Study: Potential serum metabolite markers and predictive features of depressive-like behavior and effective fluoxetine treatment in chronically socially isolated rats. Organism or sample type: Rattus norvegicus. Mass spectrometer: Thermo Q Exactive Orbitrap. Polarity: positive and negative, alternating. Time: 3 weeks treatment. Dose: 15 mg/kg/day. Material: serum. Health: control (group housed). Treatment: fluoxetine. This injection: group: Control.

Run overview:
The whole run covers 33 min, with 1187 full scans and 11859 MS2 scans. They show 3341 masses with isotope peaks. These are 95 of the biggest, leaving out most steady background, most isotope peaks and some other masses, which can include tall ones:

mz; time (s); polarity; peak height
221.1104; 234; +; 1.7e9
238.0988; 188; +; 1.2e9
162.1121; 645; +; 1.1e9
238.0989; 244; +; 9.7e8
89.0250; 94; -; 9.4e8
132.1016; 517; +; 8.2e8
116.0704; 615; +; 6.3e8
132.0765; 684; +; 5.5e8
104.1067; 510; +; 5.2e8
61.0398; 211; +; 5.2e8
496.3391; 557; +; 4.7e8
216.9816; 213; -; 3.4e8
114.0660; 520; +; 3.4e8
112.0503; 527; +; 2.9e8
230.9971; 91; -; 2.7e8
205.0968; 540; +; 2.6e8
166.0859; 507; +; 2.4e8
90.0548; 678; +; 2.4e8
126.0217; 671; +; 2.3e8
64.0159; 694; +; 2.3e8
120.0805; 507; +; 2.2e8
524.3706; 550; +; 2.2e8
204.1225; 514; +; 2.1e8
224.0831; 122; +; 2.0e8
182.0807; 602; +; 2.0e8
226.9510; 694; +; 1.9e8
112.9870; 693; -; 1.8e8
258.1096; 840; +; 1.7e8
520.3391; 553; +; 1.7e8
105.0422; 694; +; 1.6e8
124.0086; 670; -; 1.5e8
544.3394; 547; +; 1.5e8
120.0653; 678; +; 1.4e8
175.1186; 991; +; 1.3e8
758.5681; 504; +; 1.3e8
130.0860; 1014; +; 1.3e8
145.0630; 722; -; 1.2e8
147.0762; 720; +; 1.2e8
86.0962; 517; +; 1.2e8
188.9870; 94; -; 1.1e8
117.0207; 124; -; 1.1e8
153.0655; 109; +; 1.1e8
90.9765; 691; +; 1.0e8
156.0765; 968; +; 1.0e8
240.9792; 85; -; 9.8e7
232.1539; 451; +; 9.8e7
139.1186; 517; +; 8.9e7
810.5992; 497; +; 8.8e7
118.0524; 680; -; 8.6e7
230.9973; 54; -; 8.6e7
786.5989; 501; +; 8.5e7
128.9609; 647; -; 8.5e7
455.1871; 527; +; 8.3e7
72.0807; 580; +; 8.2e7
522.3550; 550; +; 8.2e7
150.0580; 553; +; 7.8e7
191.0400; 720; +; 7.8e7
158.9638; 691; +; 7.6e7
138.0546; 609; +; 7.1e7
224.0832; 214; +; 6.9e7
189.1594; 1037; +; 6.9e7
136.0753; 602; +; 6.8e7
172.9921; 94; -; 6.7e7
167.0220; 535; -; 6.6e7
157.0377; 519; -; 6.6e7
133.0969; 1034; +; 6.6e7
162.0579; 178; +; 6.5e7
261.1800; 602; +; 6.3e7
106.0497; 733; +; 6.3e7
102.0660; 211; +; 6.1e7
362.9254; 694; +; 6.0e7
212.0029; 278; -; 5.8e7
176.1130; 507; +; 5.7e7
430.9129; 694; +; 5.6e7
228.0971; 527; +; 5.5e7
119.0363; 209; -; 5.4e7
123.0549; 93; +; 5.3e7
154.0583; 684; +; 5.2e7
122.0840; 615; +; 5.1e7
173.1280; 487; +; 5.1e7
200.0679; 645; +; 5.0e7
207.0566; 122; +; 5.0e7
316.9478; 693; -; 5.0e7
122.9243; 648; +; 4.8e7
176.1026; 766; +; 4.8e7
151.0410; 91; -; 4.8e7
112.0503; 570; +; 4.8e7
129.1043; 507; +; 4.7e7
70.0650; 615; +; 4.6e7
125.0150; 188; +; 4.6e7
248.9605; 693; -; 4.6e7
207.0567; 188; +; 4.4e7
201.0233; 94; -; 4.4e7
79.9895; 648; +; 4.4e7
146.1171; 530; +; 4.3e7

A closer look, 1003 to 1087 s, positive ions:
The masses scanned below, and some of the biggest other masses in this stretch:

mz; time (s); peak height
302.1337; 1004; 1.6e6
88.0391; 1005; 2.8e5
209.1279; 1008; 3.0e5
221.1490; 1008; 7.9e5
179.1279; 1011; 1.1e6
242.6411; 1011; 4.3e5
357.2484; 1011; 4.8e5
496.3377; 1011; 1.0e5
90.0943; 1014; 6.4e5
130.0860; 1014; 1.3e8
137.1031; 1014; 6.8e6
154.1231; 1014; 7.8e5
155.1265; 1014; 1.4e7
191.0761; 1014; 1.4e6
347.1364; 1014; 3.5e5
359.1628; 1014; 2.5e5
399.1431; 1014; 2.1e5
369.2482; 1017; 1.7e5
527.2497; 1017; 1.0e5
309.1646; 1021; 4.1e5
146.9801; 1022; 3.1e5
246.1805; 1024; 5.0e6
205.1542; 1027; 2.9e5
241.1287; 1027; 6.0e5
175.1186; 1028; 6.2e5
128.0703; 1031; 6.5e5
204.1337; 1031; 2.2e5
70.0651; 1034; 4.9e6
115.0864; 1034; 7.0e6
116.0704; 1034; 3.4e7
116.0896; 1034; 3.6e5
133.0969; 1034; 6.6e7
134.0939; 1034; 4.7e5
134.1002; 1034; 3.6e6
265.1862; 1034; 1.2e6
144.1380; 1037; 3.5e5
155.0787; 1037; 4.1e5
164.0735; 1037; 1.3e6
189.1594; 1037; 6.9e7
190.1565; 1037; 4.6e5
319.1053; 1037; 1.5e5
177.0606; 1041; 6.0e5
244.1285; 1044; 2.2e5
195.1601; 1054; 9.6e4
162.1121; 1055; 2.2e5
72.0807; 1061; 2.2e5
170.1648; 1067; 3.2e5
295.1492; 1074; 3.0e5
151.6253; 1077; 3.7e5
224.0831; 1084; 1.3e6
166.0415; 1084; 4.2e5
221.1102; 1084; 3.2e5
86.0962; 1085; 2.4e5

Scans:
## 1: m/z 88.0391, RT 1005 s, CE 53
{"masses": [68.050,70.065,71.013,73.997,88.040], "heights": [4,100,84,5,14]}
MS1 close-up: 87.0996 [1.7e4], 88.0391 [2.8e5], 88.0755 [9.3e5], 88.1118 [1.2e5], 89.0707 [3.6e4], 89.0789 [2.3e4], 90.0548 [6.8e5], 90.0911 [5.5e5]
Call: Ion formula C3H6NO2+; adduct and structure open. The spectrum may be mixed.

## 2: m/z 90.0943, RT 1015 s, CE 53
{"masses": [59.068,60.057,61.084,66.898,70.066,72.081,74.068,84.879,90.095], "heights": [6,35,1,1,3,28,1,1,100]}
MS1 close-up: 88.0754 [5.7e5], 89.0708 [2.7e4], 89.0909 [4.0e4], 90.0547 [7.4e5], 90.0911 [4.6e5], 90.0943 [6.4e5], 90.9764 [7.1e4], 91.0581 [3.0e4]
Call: Formula: undetermined. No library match. The spectrum may be mixed.

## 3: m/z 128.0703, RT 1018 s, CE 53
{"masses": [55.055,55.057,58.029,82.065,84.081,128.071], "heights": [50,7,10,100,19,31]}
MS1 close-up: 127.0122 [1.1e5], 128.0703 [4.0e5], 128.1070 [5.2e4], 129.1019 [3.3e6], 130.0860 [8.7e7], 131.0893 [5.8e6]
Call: Ion C6H10NO2+, likely [M+H]+ of C6H9NO2; structure open.
Peaks: 128.071 = C6H10NO2+ precursor | 84.081 = C5H10N+ (CO2 lost) | 82.065 = C5H8N+ (CH2O2 lost) | 58.029 = C2H4NO+ (C4H6O lost) | 55.055 = C4H7+ (C2H3NO2 lost)
Structure candidates for C6H9NO2 [M+H]+, most likely first: 0.24 2,3,4,5-tetrahydropyridine-2-carboxylic acid, O=C(O)C1CCCC=N1 | 0.08 4-Methylene-proline, C=C1CNC(C(=O)O)C1 | 0.06 O=C(O)C1=NCCCC1 | 0.03 Baikiain, O=C(O)C1CC=CCN1 | 0.59 not listed

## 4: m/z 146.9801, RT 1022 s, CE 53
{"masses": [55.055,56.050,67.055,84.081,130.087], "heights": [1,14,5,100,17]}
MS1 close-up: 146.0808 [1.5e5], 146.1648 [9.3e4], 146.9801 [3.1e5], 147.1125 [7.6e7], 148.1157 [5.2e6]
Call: Formula: undetermined. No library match. The spectrum may be mixed.

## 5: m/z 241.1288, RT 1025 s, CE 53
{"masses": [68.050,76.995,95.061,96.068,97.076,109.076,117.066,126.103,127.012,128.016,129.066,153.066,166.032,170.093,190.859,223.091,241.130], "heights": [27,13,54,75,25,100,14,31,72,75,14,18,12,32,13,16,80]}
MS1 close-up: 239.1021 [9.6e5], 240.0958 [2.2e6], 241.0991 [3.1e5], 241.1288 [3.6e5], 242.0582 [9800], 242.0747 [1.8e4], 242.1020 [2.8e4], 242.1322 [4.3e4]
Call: Tentatively Anserine, Cn1cncc1CC(NC(=O)CCN)C(=O)O (C10H16N4O3, [M+H]+). Likely class: Carboxylic acids and derivatives.
Peaks: 241.130 = C10H17N4O3+ precursor | 170.093 = C7H12N3O2+ (C3H5NO lost) | 153.066 = C7H9N2O2+ (C3H8N2O lost) | 129.066 = C5H9N2O2+ (C5H8N2O lost) | 126.103 = C6H12N3+ (C4H5NO3 lost) | 117.066 = C4H9N2O2+ (C6H8N2O lost) | 109.076 = C6H9N2+ (C4H8N2O3 lost) | 97.076 = C5H9N2+ (C5H8N2O3 lost) | 95.061 = C5H7N2+ (C5H10N2O3 lost) | 68.050 = C4H6N+ (C6H11N3O3 lost)
Structure candidates for C10H16N4O3 [M+H]+, most likely first: 0.64 Anserine, Cn1cncc1CC(NC(=O)CCN)C(=O)O | 0.04 CC(NC(=O)C(N)Cc1cncn1C)C(=O)O | 0.03 CC(N)C(=O)NC(Cc1cncn1C)C(=O)O | 0.29 not listed

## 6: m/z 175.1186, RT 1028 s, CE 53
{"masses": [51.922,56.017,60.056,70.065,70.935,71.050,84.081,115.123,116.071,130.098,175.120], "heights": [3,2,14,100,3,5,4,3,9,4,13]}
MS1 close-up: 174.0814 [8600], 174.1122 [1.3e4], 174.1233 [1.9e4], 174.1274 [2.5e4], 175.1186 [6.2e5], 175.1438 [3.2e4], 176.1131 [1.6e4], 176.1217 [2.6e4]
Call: [M+H]+ of C6H14N4O2, probably Arginine, NC(N)=NCCCC(N)C(=O)O. Likely class: Carboxylic acids and derivatives.
Peaks: 175.120 = C6H15N4O2+ precursor | 130.098 = C5H12N3O+ (CH3NO lost) | 116.071 = C5H10NO2+ (*CCCC(N)C(=O)O) | 84.081 = C5H10N+ (CH5N3O2 lost) | 71.050 = C4H7O+ (C2H8N4O lost) | 70.065 = C4H8N+ (C2H7N3O2 lost)
Structure candidates for C6H14N4O2 [M+H]+, most likely first: 0.82 Arginine, NC(N)=NCCCC(N)C(=O)O | 0.18 not listed

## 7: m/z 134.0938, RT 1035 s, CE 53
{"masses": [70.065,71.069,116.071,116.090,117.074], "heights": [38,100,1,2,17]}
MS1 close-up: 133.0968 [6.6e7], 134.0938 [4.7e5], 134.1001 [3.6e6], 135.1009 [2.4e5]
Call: Ion formula probably C7H13NNa+. This ion alone may not settle the call. Much of the strong signal is not assigned to this ion. The spectrum may be mixed.

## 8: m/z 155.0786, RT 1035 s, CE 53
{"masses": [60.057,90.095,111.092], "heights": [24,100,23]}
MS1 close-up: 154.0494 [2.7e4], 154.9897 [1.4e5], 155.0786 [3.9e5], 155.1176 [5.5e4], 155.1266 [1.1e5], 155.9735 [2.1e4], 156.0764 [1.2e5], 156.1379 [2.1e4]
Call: Ion formula C5H12N2NaO2+; adduct and structure open. This ion alone may not settle the call. Much of the strong signal is not assigned to this ion.

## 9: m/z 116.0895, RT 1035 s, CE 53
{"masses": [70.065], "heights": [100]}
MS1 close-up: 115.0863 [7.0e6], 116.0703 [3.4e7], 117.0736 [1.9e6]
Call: Ion formula C5H11N2O+; adduct and structure open. Likely class: Carboxylic acids and derivatives. What was isolated is the M+1 isotope of that ion. The spectrum may be mixed.

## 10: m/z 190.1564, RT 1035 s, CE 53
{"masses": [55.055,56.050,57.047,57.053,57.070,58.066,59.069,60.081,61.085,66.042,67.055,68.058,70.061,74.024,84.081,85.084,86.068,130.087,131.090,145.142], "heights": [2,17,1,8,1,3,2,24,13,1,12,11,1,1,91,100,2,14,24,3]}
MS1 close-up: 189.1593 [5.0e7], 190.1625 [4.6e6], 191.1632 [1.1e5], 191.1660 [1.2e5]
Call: Formula: undetermined. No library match. The spectrum may be mixed.

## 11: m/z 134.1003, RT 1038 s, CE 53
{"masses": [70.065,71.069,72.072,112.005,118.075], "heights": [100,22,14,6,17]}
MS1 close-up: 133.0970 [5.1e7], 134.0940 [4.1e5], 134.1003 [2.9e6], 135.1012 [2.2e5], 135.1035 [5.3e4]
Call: Ion C5H13N2O2+, likely [M+H]+ of C5H12N2O2; structure open. Likely class: Carboxylic acids and derivatives. What was isolated is the M+1 isotope of that ion.

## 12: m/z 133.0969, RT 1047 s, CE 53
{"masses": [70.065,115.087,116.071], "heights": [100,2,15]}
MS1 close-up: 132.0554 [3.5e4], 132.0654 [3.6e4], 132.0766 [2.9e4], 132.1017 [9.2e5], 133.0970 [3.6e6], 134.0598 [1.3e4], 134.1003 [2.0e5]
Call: This mass peaks at the same time as that of scan 8, and the two masses fit one molecule, C5H12N2O2, as [M+Na]+ there and [M+H]+ here. [M+H]+ of C5H12N2O2, probably Ornithine, NCCCC(N)C(=O)O. Likely class: Carboxylic acids and derivatives.
Peaks: 116.071 = C5H10NO2+ (NH3 lost) | 70.065 = C4H8N+ (CH5NO2 lost)
Structure candidates for C5H12N2O2 [M+H]+, most likely first: 0.83 Ornithine, NCCCC(N)C(=O)O | 0.17 not listed

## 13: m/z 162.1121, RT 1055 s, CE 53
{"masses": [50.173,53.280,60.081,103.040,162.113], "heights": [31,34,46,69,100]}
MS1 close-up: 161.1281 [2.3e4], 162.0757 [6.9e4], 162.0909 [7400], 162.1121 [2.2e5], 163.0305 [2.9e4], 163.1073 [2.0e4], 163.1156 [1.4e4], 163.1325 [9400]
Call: Ion formula C7H16NO3+; adduct and structure open. This scan alone may not settle the call.
Peaks: 162.113 = C7H16NO3+ precursor | 103.040 = C4H7O3+ (C3H9N lost) | 60.081 = C3H10N+ (C4H6O3 lost)

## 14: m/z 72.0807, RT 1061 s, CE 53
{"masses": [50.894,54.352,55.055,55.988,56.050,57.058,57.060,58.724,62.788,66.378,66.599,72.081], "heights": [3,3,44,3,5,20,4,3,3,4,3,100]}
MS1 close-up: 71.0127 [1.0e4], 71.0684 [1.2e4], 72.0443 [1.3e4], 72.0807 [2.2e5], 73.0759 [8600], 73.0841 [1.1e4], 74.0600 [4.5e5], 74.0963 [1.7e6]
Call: Ion C4H10N+, likely [M+H]+ of C4H9N; structure open.
Peaks: 72.081 = C4H10N+ precursor | 56.050 = C3H6N+ (CH4 lost) | 55.055 = C4H7+ (NH3 lost)

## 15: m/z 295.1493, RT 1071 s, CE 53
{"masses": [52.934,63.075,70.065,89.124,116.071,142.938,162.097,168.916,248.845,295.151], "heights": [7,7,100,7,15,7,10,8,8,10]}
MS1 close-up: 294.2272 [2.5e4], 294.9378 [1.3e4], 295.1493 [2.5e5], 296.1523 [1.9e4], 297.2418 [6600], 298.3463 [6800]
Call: Tentative formulas, best first: C11H23N2O7+, score 0.61. If right, neutral C11H22N2O7, [M+H]+. Assuming C11H23N2O7+: assigned ions: 116.071 C5H10NO2+, 70.065 C4H8N+. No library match.

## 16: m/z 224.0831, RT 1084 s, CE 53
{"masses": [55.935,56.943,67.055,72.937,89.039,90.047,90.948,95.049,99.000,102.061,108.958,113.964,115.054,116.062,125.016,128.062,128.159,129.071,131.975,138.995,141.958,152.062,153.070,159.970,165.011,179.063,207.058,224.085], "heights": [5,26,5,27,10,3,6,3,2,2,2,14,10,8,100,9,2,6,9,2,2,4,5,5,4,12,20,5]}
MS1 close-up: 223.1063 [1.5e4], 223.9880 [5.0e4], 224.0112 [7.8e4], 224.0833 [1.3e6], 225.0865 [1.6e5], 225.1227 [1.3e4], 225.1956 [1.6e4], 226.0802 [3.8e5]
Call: Ion formula C12H15ClNO+; adduct and structure open. Likely class: Benzene and substituted derivatives.
Peaks: 224.085 = C12H15ClNO+ precursor | 207.058 = C12H12ClO+ (NH3 lost) | 179.063 = C11H12Cl+ (CH3NO lost) | 165.011 = C9H6ClO+ (C3H9N lost) | 129.071 = C10H9+ (C2H6ClNO lost) | 125.016 = C7H6Cl+ (C5H9NO lost) | 115.054 = C9H7+ (C3H8ClNO lost) | 89.039 = C7H5+ (C5H10ClNO lost) | 67.055 = C5H7+ (C7H8ClNO lost)

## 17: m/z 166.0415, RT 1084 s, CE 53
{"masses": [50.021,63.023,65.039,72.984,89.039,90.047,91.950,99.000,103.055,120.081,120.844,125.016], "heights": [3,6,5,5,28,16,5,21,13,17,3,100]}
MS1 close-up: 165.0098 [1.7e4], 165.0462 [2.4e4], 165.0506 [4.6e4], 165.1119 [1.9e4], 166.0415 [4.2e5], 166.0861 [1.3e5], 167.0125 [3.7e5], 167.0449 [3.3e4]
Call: Ion formula C9H9ClN+; adduct and structure open. Likely class: Benzene and substituted derivatives.
Peaks: 125.016 = C7H6Cl+ (C2H3N lost) | 103.055 = C8H7+ (CH2ClN lost) | 99.000 = C5H4Cl+ (C4H5N lost) | 90.047 = C7H6+• | 89.039 = C7H5+ (C2H4ClN lost) | 72.984 = C3H2Cl+ (C6H7N lost) | 65.039 = C5H5+ (C4H4ClN lost) | 63.023 = C5H3+ (C4H6ClN lost)

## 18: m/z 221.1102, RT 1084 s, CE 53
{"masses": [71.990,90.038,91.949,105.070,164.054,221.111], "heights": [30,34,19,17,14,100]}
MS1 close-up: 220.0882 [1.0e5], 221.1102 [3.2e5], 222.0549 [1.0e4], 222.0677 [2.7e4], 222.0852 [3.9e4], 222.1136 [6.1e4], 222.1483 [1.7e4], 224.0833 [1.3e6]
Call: Xylazine, Cc1cccc(C)c1NC1=NCCCS1 or a close isomer (C12H16N2S, [M+H]+).
Peaks: 221.111 = C12H17N2S+ precursor | 164.054 = C9H10NS+ (C3H7N lost) | 105.070 = C8H9+ (C4H8N2S lost) | 90.038 = C3H8NS+ (C9H9N lost) | 71.990 = C2H2NS+ (C10H15N lost)
Structure candidates for C12H16N2S [M+H]+, most likely first: 0.41 Xylazine, Cc1cccc(C)c1NC1=NCCCS1 | 0.05 N-(2,4-dimethylphenyl)-5,6-dihydro-4H-1,3-thiazin-2-amine, Cc1ccc(NC2=NCCCS2)c(C)c1 | 0.03 N-(3,5-dimethylphenyl)-5,6-dihydro-4H-1,3-thiazin-2-amine, Cc1cc(C)cc(NC2=NCCCS2)c1 | 0.51 not listed

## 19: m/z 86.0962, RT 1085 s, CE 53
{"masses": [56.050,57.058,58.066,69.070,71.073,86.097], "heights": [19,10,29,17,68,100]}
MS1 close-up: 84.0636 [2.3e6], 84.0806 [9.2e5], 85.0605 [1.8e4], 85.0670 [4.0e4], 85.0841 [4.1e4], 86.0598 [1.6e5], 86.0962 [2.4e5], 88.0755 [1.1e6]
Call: Ion formula C5H12N+; adduct and structure open. Likely class: Organonitrogen compounds.
Peaks: 86.097 = C5H12N+ precursor | 69.070 = C5H9+ (NH3 lost) | 58.066 = C3H8N+ (C2H4 lost) | 56.050 = C3H6N+ (C2H6 lost)

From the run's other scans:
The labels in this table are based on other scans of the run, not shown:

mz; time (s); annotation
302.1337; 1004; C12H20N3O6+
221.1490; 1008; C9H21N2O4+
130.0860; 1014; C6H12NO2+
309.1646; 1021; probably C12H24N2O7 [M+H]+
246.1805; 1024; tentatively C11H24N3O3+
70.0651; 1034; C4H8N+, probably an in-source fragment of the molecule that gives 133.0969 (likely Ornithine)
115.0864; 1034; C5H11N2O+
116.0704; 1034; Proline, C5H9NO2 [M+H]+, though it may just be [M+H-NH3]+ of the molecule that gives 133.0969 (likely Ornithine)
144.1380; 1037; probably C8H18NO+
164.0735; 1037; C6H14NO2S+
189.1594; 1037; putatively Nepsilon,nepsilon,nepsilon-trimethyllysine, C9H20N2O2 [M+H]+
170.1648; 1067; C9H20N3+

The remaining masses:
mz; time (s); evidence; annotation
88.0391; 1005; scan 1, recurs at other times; probably C3H6NO2+ (the spectrum may be mixed) (perhaps background, or a peak's tail)
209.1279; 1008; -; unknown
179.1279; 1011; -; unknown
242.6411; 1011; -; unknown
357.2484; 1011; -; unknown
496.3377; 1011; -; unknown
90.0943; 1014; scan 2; unknown
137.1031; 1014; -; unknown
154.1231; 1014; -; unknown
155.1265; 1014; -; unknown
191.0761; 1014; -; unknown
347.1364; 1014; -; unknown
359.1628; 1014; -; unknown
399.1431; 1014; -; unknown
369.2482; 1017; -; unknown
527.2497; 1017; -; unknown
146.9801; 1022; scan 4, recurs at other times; unknown (perhaps background, or a peak's tail)
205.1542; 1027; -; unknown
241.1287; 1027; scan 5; tentatively Anserine, C10H16N4O3 [M+H]+
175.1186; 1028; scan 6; likely Arginine, C6H14N4O2 [M+H]+
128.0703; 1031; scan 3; probably C6H9NO2 [M+H]+
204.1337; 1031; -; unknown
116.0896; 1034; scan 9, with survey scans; probably an isotope peak of 115.0864
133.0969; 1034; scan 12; likely Ornithine, C5H12N2O2 [M+H]+
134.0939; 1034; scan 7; tentatively C7H13NNa+ (the spectrum may be mixed)
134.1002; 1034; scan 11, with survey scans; probably an isotope peak of 133.0969
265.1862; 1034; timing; probably [2M+H]+ of the molecule that gives 133.0969 (likely Ornithine)
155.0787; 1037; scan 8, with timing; probably [M+Na]+ of the molecule that gives 133.0969 (likely Ornithine)
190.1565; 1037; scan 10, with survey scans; probably an isotope peak of 189.1594
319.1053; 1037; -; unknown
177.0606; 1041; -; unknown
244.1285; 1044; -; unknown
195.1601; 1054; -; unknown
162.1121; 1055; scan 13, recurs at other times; probably C7H16NO3+ (perhaps background, or a peak's tail)
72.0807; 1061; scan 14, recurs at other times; probably C4H9N [M+H]+ (perhaps background, or a peak's tail)
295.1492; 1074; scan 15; unknown
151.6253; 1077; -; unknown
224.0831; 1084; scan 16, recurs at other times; C12H15ClNO+ (perhaps background, or a peak's tail)
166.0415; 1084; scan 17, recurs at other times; C9H9ClN+ (perhaps background, or a peak's tail)
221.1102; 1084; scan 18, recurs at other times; Xylazine or an isomer, C12H16N2S [M+H]+ (perhaps background, or a peak's tail)
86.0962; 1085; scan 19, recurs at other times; C5H12N+ (perhaps background, or a peak's tail)

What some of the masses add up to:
- At 1034 s, 4 masses probably come from one molecule, likely Ornithine (C5H12N2O2): 133.0969 [M+H]+, 155.0787 [M+Na]+, 265.1862 [2M+H]+ and 70.0651 fragment.